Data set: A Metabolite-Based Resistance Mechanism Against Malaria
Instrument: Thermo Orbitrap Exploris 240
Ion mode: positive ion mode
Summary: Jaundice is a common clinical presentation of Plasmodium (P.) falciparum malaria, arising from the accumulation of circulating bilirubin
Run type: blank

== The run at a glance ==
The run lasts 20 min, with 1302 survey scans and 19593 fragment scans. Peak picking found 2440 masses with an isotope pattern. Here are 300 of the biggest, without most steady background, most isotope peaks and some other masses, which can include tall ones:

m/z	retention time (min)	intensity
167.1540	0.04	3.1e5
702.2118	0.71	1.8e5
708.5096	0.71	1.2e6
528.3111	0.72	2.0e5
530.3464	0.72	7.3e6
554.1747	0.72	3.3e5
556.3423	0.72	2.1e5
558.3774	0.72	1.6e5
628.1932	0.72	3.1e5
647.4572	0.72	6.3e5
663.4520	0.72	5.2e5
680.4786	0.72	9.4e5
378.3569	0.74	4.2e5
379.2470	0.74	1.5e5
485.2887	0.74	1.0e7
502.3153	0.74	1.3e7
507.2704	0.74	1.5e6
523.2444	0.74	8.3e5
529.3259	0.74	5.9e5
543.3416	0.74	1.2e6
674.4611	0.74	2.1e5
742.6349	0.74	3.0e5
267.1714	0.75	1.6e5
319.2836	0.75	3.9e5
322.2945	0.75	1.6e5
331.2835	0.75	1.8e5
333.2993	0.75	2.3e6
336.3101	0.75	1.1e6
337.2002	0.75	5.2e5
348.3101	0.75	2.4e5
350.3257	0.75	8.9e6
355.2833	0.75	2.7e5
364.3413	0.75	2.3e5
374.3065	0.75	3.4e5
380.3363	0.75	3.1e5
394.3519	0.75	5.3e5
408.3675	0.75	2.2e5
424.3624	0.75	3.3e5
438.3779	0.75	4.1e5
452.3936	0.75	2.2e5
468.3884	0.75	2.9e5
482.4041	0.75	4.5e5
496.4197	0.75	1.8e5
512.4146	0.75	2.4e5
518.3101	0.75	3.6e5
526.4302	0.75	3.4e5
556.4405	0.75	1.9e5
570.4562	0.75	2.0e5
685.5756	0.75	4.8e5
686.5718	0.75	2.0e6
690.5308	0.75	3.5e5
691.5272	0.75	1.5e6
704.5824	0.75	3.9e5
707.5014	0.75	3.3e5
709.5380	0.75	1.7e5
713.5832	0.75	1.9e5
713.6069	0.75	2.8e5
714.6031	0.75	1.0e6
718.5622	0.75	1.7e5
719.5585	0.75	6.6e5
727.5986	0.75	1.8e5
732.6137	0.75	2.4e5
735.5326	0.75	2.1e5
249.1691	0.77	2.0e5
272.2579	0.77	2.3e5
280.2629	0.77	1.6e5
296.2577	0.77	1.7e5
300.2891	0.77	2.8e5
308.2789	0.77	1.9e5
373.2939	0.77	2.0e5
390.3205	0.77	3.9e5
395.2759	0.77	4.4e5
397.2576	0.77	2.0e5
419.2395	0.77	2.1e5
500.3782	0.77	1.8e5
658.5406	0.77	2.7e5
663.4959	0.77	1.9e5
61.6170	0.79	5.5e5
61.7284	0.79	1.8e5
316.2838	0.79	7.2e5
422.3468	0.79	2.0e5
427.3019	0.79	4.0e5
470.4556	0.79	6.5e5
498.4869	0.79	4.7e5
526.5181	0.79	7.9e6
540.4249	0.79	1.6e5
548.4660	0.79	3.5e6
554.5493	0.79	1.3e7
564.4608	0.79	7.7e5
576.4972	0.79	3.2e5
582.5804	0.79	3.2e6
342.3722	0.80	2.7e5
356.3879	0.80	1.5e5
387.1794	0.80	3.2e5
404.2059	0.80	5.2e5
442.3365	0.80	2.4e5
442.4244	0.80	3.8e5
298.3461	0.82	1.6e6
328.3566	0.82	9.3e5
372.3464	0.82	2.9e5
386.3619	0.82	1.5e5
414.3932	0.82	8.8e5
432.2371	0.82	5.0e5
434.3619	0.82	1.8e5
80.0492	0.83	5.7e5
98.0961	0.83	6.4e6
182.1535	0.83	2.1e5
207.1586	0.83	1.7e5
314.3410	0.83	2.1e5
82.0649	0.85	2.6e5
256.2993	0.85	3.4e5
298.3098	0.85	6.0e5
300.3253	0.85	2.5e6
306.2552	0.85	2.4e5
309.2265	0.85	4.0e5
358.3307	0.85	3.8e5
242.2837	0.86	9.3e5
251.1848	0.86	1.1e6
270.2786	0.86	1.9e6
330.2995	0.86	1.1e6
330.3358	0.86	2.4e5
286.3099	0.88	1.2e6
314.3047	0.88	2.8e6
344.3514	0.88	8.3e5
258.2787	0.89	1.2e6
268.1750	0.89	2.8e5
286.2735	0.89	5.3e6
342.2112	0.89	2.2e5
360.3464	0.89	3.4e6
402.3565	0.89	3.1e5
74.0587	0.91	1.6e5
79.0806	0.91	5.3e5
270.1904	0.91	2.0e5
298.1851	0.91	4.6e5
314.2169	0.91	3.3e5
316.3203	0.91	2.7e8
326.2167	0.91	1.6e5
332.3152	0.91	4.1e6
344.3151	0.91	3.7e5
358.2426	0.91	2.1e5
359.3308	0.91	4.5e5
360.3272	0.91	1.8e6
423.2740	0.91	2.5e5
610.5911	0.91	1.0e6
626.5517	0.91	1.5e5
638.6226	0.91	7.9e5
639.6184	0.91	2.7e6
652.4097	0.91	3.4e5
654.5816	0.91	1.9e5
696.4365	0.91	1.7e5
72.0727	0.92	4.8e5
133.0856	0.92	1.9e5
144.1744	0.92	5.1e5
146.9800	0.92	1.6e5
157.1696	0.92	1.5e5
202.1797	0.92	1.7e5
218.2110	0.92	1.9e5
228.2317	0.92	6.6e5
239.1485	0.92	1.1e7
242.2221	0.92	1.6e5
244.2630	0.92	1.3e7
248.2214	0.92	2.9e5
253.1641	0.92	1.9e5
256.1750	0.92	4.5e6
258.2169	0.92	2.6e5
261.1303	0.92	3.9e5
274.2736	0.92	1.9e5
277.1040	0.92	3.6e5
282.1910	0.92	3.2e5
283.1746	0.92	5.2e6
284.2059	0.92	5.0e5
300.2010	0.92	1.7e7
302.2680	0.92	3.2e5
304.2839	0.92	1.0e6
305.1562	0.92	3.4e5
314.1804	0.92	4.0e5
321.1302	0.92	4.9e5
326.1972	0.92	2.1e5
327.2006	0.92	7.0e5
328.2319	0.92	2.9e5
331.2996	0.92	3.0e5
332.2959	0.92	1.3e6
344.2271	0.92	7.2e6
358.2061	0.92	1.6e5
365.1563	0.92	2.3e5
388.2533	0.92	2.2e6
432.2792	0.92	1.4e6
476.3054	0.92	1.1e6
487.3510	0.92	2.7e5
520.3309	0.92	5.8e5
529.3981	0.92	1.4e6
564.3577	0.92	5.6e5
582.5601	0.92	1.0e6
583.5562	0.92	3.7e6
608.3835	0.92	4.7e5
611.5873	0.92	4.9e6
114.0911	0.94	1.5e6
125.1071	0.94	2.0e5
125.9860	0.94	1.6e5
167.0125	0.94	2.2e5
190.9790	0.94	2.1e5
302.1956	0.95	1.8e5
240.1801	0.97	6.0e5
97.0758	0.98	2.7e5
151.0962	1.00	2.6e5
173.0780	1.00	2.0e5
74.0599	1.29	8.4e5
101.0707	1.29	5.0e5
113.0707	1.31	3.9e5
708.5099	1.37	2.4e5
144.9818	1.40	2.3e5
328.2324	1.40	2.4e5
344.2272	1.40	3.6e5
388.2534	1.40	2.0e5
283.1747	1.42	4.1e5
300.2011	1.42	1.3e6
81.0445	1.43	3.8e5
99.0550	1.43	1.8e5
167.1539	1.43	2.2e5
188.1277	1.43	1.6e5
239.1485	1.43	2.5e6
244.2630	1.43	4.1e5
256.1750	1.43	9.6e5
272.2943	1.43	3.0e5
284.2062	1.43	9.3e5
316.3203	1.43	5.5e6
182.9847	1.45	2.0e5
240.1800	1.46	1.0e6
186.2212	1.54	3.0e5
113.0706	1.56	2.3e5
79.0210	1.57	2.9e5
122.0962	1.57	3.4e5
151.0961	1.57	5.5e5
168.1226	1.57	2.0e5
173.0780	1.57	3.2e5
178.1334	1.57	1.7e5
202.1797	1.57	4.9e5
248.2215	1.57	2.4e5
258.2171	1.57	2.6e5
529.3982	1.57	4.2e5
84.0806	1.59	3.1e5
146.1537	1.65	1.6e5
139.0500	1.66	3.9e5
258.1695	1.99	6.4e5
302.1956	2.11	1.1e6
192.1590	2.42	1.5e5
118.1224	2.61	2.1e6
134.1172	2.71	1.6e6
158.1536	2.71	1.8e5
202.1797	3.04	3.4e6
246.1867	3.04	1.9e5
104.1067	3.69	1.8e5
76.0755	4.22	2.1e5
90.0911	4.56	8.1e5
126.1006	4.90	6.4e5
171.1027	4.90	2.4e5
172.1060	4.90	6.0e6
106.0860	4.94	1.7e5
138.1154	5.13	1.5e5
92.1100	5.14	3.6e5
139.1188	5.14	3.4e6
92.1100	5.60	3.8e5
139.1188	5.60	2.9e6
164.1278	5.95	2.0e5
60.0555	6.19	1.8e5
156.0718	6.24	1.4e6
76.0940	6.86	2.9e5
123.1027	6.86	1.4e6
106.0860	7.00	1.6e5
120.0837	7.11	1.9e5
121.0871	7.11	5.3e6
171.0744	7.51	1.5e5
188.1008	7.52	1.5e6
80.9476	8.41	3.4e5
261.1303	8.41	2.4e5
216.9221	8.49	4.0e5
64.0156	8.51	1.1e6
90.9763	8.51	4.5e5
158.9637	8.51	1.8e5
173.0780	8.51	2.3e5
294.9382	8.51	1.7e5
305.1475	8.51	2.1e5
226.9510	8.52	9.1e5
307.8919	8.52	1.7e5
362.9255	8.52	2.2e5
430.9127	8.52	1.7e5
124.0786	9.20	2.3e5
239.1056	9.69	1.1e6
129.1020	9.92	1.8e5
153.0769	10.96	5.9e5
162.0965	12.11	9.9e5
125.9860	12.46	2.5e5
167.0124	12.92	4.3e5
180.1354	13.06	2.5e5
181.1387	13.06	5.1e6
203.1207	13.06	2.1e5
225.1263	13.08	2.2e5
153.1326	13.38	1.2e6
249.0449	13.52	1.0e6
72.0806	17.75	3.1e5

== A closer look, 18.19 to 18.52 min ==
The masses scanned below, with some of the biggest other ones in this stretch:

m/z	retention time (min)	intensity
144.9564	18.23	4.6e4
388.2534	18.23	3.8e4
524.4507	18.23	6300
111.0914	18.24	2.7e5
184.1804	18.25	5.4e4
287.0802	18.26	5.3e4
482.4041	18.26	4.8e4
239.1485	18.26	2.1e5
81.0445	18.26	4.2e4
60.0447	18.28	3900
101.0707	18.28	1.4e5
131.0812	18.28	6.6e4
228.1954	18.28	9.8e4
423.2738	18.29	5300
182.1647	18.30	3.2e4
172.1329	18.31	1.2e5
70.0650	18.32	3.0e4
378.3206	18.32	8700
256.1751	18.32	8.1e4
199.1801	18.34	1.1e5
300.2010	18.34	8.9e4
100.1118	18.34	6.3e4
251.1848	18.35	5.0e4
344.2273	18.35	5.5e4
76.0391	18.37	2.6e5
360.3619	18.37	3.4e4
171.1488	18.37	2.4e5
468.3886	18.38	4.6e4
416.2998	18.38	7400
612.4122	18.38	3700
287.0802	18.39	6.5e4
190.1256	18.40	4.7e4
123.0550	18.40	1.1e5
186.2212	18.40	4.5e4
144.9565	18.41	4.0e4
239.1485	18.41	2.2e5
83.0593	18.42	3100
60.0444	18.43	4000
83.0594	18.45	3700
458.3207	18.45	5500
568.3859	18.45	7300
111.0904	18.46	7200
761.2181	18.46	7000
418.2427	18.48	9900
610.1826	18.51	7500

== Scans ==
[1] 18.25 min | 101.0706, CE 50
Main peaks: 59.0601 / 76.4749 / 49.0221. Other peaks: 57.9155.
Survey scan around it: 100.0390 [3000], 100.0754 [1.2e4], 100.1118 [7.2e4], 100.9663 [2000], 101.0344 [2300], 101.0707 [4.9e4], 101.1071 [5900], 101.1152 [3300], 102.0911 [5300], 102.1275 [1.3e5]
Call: C4H9N2O+; most likely C4H8N2O as [M+H]+. No structure assigned.
Annotated peaks: 59.0601: C2H7N2+ (loss of C2H2O)

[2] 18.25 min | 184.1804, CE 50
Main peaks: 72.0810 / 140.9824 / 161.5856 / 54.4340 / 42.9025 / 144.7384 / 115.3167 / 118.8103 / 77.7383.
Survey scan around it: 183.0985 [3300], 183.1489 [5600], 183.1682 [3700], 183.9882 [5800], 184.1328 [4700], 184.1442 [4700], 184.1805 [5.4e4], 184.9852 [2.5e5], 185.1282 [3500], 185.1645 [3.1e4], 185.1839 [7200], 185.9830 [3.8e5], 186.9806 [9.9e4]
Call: Ion formula C10H22N3+; adduct and structure open. This scan alone may not settle the call. Some main peaks are unassigned, so the spectrum may be mixed.

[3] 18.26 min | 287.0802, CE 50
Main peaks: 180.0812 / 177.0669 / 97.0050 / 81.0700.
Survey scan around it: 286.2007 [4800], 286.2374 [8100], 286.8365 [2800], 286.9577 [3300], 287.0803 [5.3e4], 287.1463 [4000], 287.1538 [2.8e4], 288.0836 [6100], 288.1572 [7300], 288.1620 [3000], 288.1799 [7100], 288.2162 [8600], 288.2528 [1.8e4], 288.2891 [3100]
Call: C9H21O6P2+; most likely C9H20O6P2 as [M+H]+. No structure assigned.
Annotated peaks: 81.0700: C6H9+; 97.0050: CH6O3P+ (loss of C8H15O3P); 177.0669: C7H14O3P+ (loss of C2H7O3P)
Structure candidates for C9H20O6P2 [M+H]+, most likely first: CCC1(COP(C)(=O)OC)COP(C)(=O)OC1 0.31; none of these 0.69

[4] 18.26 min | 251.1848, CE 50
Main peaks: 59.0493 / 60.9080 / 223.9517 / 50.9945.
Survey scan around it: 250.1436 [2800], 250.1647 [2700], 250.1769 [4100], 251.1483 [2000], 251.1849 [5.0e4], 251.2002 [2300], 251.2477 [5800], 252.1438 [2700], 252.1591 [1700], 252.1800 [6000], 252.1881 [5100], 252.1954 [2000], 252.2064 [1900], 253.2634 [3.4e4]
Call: Best ion formula, uncertain: C12H27O5+. Some main peaks are unassigned, so the spectrum may be mixed.

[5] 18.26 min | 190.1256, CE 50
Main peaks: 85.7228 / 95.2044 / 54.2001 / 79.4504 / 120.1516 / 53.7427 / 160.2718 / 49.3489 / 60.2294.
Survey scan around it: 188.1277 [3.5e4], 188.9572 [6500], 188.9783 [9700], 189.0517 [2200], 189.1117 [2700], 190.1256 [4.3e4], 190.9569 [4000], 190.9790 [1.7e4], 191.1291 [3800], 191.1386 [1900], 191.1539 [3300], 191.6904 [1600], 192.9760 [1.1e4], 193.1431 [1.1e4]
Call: Best ion formula, uncertain: C9H20NOS+. This scan alone may not settle the call. Some main peaks are unassigned, so the spectrum may be mixed.

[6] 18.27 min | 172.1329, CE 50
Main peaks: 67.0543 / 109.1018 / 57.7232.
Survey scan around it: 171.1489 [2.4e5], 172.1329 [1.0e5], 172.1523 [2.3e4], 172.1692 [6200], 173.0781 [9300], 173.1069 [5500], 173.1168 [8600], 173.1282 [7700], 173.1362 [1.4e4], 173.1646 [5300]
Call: Ion formula C9H18NO2+; adduct and structure open.
Annotated peaks: 67.0543: C5H7+ (loss of C4H11NO2); 109.1018: C8H13+ (loss of CH5NO2)

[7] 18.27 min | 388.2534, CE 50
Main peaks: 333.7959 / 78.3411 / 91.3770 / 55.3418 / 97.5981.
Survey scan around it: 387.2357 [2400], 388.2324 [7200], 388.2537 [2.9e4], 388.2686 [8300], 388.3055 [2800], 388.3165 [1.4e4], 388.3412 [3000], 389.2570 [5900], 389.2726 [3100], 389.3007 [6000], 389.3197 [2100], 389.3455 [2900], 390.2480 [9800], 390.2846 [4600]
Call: Best ion formula, uncertain: C16H38NO9+. This scan alone may not settle the call. Some main peaks are unassigned, so the spectrum may be mixed. The spectrum may be mixed.

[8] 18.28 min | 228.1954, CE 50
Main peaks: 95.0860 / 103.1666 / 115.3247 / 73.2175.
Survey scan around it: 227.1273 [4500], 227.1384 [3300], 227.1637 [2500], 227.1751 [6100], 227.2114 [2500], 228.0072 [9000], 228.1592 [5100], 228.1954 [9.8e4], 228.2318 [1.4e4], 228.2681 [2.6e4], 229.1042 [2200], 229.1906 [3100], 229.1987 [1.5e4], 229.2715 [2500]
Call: Ion formula C13H26NO2+; adduct and structure open. This scan alone may not settle the call. Some main peaks are unassigned, so the spectrum may be mixed.

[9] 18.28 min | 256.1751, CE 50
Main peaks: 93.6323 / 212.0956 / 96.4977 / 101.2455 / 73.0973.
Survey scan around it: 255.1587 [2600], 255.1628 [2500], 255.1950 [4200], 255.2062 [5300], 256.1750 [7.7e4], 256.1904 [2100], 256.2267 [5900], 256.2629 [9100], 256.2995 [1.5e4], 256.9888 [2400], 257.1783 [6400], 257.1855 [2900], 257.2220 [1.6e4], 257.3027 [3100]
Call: Ion formula C10H26NO6+; adduct and structure open. This ion alone may not settle the call. Some main peaks are unassigned, so the spectrum may be mixed.

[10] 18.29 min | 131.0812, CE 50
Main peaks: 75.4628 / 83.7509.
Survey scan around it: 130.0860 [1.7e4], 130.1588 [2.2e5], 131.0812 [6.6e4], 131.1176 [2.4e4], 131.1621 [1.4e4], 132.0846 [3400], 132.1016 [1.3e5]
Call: Ion formula C5H11N2O2+; adduct and structure open. This scan alone may not settle the call.

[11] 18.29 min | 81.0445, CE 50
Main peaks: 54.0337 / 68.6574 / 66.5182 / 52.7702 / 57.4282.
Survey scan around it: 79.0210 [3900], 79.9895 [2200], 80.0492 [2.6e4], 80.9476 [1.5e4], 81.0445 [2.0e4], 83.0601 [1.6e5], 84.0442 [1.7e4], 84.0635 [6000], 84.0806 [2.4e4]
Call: Ion formula C4H5N2+; adduct and structure open. This ion alone may not settle the call. Some main peaks are unassigned, so the spectrum may be mixed.

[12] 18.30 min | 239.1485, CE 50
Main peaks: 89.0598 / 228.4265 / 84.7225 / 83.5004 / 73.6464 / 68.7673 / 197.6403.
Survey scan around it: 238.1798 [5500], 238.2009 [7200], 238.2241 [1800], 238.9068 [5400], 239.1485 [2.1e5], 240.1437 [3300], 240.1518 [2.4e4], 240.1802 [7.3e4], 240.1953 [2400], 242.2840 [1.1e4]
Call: Ion formula C10H23O6+; adduct and structure open. This scan alone may not settle the call. Some main peaks are unassigned, so the spectrum may be mixed.

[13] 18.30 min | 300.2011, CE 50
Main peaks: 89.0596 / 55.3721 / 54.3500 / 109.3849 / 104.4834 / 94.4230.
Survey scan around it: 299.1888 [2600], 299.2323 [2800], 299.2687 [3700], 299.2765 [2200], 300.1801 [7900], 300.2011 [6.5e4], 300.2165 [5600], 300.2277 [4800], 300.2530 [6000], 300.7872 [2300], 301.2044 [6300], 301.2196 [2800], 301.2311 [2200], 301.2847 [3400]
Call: Ion formula C12H30NO7+; adduct and structure open. This scan alone may not settle the call. Some main peaks are unassigned, so the spectrum may be mixed.

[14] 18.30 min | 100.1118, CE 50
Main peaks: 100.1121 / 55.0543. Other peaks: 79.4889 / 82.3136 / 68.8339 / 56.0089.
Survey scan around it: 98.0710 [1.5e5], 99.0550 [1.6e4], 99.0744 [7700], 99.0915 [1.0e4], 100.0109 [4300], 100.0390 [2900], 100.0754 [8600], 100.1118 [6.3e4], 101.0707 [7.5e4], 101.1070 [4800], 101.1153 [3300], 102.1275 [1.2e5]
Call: Ion formula C6H14N+; adduct and structure open. This scan alone may not settle the call.

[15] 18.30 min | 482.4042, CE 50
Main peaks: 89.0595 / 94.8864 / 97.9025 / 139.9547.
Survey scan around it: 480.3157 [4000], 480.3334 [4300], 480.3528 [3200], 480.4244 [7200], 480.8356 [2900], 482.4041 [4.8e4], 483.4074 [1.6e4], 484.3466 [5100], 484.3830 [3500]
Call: Best ion formula, uncertain: C25H56NO7+. This scan alone may not settle the call. Some main peaks are unassigned, so the spectrum may be mixed.

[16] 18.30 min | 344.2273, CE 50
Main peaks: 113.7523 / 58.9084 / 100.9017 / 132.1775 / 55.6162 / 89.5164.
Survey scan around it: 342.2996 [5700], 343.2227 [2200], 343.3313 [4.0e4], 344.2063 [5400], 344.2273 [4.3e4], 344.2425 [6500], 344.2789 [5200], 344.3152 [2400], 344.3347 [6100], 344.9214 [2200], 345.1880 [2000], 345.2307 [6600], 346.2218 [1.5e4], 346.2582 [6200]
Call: Best ion formula, uncertain: C14H34NO8+. This scan alone may not settle the call. Some main peaks are unassigned, so the spectrum may be mixed.

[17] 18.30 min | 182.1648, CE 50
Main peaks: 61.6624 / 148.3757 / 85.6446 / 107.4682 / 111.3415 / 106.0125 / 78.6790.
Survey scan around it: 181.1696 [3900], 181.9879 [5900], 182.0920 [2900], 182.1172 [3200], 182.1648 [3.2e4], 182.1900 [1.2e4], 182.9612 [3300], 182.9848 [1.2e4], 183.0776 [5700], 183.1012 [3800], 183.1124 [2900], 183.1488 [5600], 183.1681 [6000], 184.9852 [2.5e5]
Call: Best ion formula, uncertain: C10H20N3+. This scan alone may not settle the call. Some main peaks are unassigned, so the spectrum may be mixed.

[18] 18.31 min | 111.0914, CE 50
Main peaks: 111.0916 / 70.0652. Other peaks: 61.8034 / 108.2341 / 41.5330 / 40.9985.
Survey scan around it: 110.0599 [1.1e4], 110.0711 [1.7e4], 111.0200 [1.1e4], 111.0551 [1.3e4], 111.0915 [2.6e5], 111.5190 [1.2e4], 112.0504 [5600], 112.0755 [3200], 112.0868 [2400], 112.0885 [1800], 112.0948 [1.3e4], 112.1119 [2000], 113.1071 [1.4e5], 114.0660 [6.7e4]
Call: Ion formula C6H11N2+; adduct and structure open. This scan alone may not settle the call.
Annotated peaks: 70.0652: C4H8N+ (loss of C2H3N); 111.0916: C6H11N2+ (precursor)

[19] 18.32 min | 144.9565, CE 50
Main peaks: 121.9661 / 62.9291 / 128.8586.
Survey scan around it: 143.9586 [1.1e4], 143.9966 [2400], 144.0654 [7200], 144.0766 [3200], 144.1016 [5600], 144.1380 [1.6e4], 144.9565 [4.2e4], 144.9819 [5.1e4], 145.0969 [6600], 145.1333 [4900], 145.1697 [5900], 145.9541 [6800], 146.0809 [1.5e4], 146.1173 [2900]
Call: Likely inorganic or metal-containing ion. This scan alone may not settle the call. The spectrum may be mixed.

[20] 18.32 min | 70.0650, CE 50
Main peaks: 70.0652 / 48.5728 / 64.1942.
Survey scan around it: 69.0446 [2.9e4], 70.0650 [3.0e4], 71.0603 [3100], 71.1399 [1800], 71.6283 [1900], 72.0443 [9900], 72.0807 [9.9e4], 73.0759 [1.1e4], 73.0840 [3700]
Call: Ion formula C4H8N+; adduct and structure open. May be an in-source fragment.

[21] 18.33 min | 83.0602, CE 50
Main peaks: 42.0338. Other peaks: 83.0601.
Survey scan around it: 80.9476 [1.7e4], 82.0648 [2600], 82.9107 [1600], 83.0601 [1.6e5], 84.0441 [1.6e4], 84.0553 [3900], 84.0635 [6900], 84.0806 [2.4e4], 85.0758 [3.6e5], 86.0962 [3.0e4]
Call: Ion formula C4H7N2+; adduct and structure open. This scan alone may not settle the call.
Annotated peaks: 42.0338: C2H4N+ (loss of C2H3N); 83.0601: C4H7N2+ (precursor)

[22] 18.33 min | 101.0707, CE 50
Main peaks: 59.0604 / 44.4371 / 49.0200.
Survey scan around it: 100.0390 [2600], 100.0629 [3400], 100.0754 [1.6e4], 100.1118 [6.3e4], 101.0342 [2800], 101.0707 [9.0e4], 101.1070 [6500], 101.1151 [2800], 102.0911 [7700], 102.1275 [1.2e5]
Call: C4H9N2O+; most likely C4H8N2O as [M+H]+. No structure assigned.
Annotated peaks: 59.0604: C2H7N2+ (loss of C2H2O)

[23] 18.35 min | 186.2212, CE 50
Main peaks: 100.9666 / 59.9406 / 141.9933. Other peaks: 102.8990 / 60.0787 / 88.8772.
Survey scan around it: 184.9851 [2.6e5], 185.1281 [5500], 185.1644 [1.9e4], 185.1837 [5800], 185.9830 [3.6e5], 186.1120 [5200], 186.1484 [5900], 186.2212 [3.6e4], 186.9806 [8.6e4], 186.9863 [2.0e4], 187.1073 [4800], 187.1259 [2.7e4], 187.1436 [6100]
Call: Best ion formula, uncertain: C12H28N+. Some main peaks are unassigned, so the spectrum may be mixed. The spectrum may be mixed.

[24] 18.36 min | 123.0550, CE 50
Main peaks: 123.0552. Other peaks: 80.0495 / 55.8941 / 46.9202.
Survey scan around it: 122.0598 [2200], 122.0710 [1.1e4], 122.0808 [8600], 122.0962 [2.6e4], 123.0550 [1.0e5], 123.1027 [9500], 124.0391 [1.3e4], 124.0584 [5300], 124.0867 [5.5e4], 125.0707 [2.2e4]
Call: C6H7N2O+; most likely C6H6N2O as [M+H]+. No structure assigned.
Annotated peaks: 80.0495: C5H6N+ (loss of HNCO); 123.0552: C6H7N2O+ (precursor)
Structure candidates for C6H6N2O [M+H]+, most likely first: Nicotinamide, NC(=O)c1cccnc1 0.32; Isonicotinamide, NC(=O)c1ccncc1 0.10; 4H-pyrrolo[1,2-e][1,2,5]oxadiazine, C1=NOc2cccn2C1 0.05; none of these 0.53

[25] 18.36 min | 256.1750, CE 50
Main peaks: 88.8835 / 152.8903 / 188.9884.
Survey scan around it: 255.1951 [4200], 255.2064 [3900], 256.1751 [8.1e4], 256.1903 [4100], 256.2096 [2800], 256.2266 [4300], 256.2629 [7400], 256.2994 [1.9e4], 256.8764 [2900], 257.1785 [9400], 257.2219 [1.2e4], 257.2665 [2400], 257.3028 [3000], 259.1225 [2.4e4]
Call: Ion formula C10H26NO6+; adduct and structure open. This ion alone may not settle the call. Some main peaks are unassigned, so the spectrum may be mixed.

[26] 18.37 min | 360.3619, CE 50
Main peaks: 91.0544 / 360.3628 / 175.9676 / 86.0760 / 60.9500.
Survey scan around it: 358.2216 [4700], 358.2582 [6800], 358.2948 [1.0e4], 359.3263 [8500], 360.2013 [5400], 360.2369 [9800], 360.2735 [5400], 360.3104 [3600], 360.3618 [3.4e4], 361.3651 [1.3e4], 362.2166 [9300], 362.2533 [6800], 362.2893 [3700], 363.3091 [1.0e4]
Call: Best ion formula, uncertain: C25H46N+.

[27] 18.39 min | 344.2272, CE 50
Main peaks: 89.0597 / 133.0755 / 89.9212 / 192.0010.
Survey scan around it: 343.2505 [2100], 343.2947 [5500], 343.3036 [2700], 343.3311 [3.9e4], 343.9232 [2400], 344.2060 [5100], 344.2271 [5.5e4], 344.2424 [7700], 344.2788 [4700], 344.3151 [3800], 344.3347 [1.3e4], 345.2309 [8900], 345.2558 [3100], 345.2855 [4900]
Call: Tentatively heptaethylene glycol, OCCOCCOCCOCCOCCOCCOCCO or a related isomer (C14H30O8, [M+NH4]+). Some main peaks are unassigned, so the spectrum may be mixed.

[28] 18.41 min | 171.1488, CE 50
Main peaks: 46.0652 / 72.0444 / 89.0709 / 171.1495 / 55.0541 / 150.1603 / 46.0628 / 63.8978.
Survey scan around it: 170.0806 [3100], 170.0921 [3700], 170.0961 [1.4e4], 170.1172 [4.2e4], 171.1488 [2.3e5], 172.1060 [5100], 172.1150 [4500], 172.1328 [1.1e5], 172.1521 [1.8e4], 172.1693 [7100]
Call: C9H19N2O+; most likely C9H18N2O as [M+H]+. No structure assigned.
Annotated peaks: 46.0652: C2H8N+ (loss of C7H11NO); 55.0541: C4H7+ (loss of C5H12N2O); 72.0444: C3H6NO+ (loss of C6H13N); 89.0709: C3H9N2O+ (loss of C6H10); 171.1495: C9H19N2O+ (precursor)
Structure candidates for C9H18N2O [M+H]+, most likely first: 3-Cyclohexyl-1,1-dimethylurea, CN(C)C(=O)NC1CCCCC1 0.16; none of these 0.84

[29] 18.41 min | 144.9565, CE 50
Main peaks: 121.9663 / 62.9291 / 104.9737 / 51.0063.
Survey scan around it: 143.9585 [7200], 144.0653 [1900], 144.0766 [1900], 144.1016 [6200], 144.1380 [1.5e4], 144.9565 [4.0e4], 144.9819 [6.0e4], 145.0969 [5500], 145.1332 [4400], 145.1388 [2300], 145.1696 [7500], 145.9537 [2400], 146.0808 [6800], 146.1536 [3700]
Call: Likely inorganic or metal-containing ion. The spectrum may be mixed.

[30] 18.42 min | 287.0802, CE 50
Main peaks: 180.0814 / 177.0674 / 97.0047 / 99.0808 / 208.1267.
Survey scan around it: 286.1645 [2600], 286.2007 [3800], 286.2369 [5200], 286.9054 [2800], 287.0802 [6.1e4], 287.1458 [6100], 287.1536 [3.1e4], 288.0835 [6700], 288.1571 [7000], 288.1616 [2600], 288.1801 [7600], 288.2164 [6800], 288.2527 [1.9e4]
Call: Best ion formula, uncertain: C9H21O6P2+. This scan alone may not settle the call.
Annotated peaks: 97.0047: CH6O3P+ (loss of C8H15O3P); 99.0808: C6H11O+ (loss of C3H10O5P2); 177.0674: C7H14O3P+ (loss of C2H7O3P)

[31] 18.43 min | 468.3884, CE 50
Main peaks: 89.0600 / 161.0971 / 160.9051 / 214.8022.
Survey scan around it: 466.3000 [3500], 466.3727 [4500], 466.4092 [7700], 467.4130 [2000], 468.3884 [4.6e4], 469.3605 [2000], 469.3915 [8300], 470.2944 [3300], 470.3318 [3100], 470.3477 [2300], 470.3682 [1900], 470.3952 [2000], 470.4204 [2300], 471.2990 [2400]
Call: Best ion formula, uncertain: C24H54NO7+. This scan alone may not settle the call.

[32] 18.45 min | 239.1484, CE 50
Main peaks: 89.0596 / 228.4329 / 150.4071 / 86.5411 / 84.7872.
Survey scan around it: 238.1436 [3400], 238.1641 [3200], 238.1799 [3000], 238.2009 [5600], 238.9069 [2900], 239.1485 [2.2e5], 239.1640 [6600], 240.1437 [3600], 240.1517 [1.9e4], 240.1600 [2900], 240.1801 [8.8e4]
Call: Ion formula C10H23O6+; adduct and structure open. This scan alone may not settle the call. Some main peaks are unassigned, so the spectrum may be mixed.

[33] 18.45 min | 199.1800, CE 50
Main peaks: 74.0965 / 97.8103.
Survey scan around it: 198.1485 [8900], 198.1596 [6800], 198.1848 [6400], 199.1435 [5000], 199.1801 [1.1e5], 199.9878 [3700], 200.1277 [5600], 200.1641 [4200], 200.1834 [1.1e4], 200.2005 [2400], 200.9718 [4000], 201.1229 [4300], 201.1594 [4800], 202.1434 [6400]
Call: C11H23N2O+; most likely C11H22N2O as [M+H]+. No structure assigned. Likely class: Organic carbonic acids and derivatives. This scan alone may not settle the call.
Annotated peaks: 74.0965: C4H12N+ (loss of C7H11NO)
Structure candidates for C11H22N2O [M+H]+, most likely first: 3-cyclohexyl-1,1-diethylurea, CCN(CC)C(=O)NC1CCCCC1 0.18; none of these 0.82

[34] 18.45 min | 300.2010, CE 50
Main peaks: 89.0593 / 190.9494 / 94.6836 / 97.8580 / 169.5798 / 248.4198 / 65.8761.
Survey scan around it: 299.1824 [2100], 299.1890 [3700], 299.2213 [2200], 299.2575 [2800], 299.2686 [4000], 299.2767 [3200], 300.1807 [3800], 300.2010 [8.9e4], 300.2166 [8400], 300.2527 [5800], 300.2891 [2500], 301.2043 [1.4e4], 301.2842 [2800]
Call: Ion formula C12H30NO7+; adduct and structure open. This scan alone may not settle the call. Some main peaks are unassigned, so the spectrum may be mixed.

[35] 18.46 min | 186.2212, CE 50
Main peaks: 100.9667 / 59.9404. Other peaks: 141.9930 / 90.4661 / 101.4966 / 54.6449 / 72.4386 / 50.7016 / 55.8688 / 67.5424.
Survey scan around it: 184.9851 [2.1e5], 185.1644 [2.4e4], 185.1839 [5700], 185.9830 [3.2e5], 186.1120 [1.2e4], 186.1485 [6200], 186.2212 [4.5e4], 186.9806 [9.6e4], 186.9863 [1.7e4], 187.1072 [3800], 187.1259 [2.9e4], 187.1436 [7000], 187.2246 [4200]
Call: Best ion formula, uncertain: C12H28N+. Some main peaks are unassigned, so the spectrum may be mixed. The spectrum may be mixed.

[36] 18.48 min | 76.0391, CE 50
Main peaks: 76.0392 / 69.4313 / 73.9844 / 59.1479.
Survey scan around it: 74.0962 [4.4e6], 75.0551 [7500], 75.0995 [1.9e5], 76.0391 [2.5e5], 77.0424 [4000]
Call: Best ion formula, uncertain: C2H6NO2+. This scan alone may not settle the call. Some main peaks are unassigned, so the spectrum may be mixed.

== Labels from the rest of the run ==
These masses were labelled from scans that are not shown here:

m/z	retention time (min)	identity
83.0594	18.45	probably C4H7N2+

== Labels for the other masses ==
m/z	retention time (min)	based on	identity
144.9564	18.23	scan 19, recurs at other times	probably an inorganic or metal-containing ion (perhaps background, or a peak's tail)
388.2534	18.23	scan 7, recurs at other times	tentatively C16H38NO9+ (the spectrum may be mixed) (perhaps background, or a peak's tail)
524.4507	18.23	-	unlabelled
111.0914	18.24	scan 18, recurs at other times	probably C6H11N2+ (perhaps background, or a peak's tail)
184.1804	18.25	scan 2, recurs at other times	probably C10H22N3+ (the spectrum may be mixed) (perhaps background, or a peak's tail)
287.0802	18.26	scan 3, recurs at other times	probably C9H20O6P2 [M+H]+ (perhaps background, or a peak's tail)
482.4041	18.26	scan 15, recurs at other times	tentatively C25H56NO7+ (the spectrum may be mixed) (perhaps background, or a peak's tail)
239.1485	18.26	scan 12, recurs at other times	probably C10H23O6+ (the spectrum may be mixed) (perhaps background, or a peak's tail)
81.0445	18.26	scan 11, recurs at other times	probably C4H5N2+ (the spectrum may be mixed) (perhaps background, or a peak's tail)
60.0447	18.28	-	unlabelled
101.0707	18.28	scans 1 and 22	probably C4H8N2O [M+H]+
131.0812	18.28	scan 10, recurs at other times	probably C5H11N2O2+ (perhaps background, or a peak's tail)
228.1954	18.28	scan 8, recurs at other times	probably C13H26NO2+ (the spectrum may be mixed) (perhaps background, or a peak's tail)
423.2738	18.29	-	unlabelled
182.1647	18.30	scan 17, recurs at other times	tentatively C10H20N3+ (the spectrum may be mixed) (perhaps background, or a peak's tail)
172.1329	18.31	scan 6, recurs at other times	C9H18NO2+ (perhaps background, or a peak's tail)
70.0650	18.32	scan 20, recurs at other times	probably C4H8N+ (perhaps background, or a peak's tail)
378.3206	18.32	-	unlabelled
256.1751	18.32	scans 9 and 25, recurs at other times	probably C10H26NO6+ (the spectrum may be mixed) (perhaps background, or a peak's tail)
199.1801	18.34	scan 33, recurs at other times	probably C11H22N2O [M+H]+ (perhaps background, or a peak's tail)
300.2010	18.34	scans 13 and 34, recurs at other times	probably C12H30NO7+ (the spectrum may be mixed) (perhaps background, or a peak's tail)
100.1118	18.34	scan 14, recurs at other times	probably C6H14N+ (perhaps background, or a peak's tail)
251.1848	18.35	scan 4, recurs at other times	tentatively C12H27O5+ (the spectrum may be mixed) (perhaps background, or a peak's tail)
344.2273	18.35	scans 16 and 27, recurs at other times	tentatively heptaethylene glycol or an isomer, C14H30O8 [M+NH4]+ (the spectrum may be mixed), usually a lab contaminant (perhaps background, or a peak's tail)
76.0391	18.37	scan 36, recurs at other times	tentatively C2H6NO2+ (the spectrum may be mixed) (perhaps background, or a peak's tail)
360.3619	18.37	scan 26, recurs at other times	tentatively C25H46N+ (perhaps background, or a peak's tail)
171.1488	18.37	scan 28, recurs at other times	probably C9H18N2O [M+H]+ (perhaps background, or a peak's tail)
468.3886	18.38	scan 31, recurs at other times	tentatively C24H54NO7+ (perhaps background, or a peak's tail)
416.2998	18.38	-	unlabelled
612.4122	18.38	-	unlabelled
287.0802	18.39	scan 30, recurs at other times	tentatively C9H21O6P2+ (perhaps background, or a peak's tail)
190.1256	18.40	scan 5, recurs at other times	tentatively C9H20NOS+ (the spectrum may be mixed) (perhaps background, or a peak's tail)
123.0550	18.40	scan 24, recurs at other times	probably C6H6N2O [M+H]+ (perhaps background, or a peak's tail)
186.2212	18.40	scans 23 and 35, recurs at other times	tentatively C12H28N+ (the spectrum may be mixed) (perhaps background, or a peak's tail)
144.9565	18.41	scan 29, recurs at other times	probably an inorganic or metal-containing ion (perhaps background, or a peak's tail)
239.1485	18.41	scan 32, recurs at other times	probably C10H23O6+ (the spectrum may be mixed) (perhaps background, or a peak's tail)
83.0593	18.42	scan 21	probably C4H7N2+
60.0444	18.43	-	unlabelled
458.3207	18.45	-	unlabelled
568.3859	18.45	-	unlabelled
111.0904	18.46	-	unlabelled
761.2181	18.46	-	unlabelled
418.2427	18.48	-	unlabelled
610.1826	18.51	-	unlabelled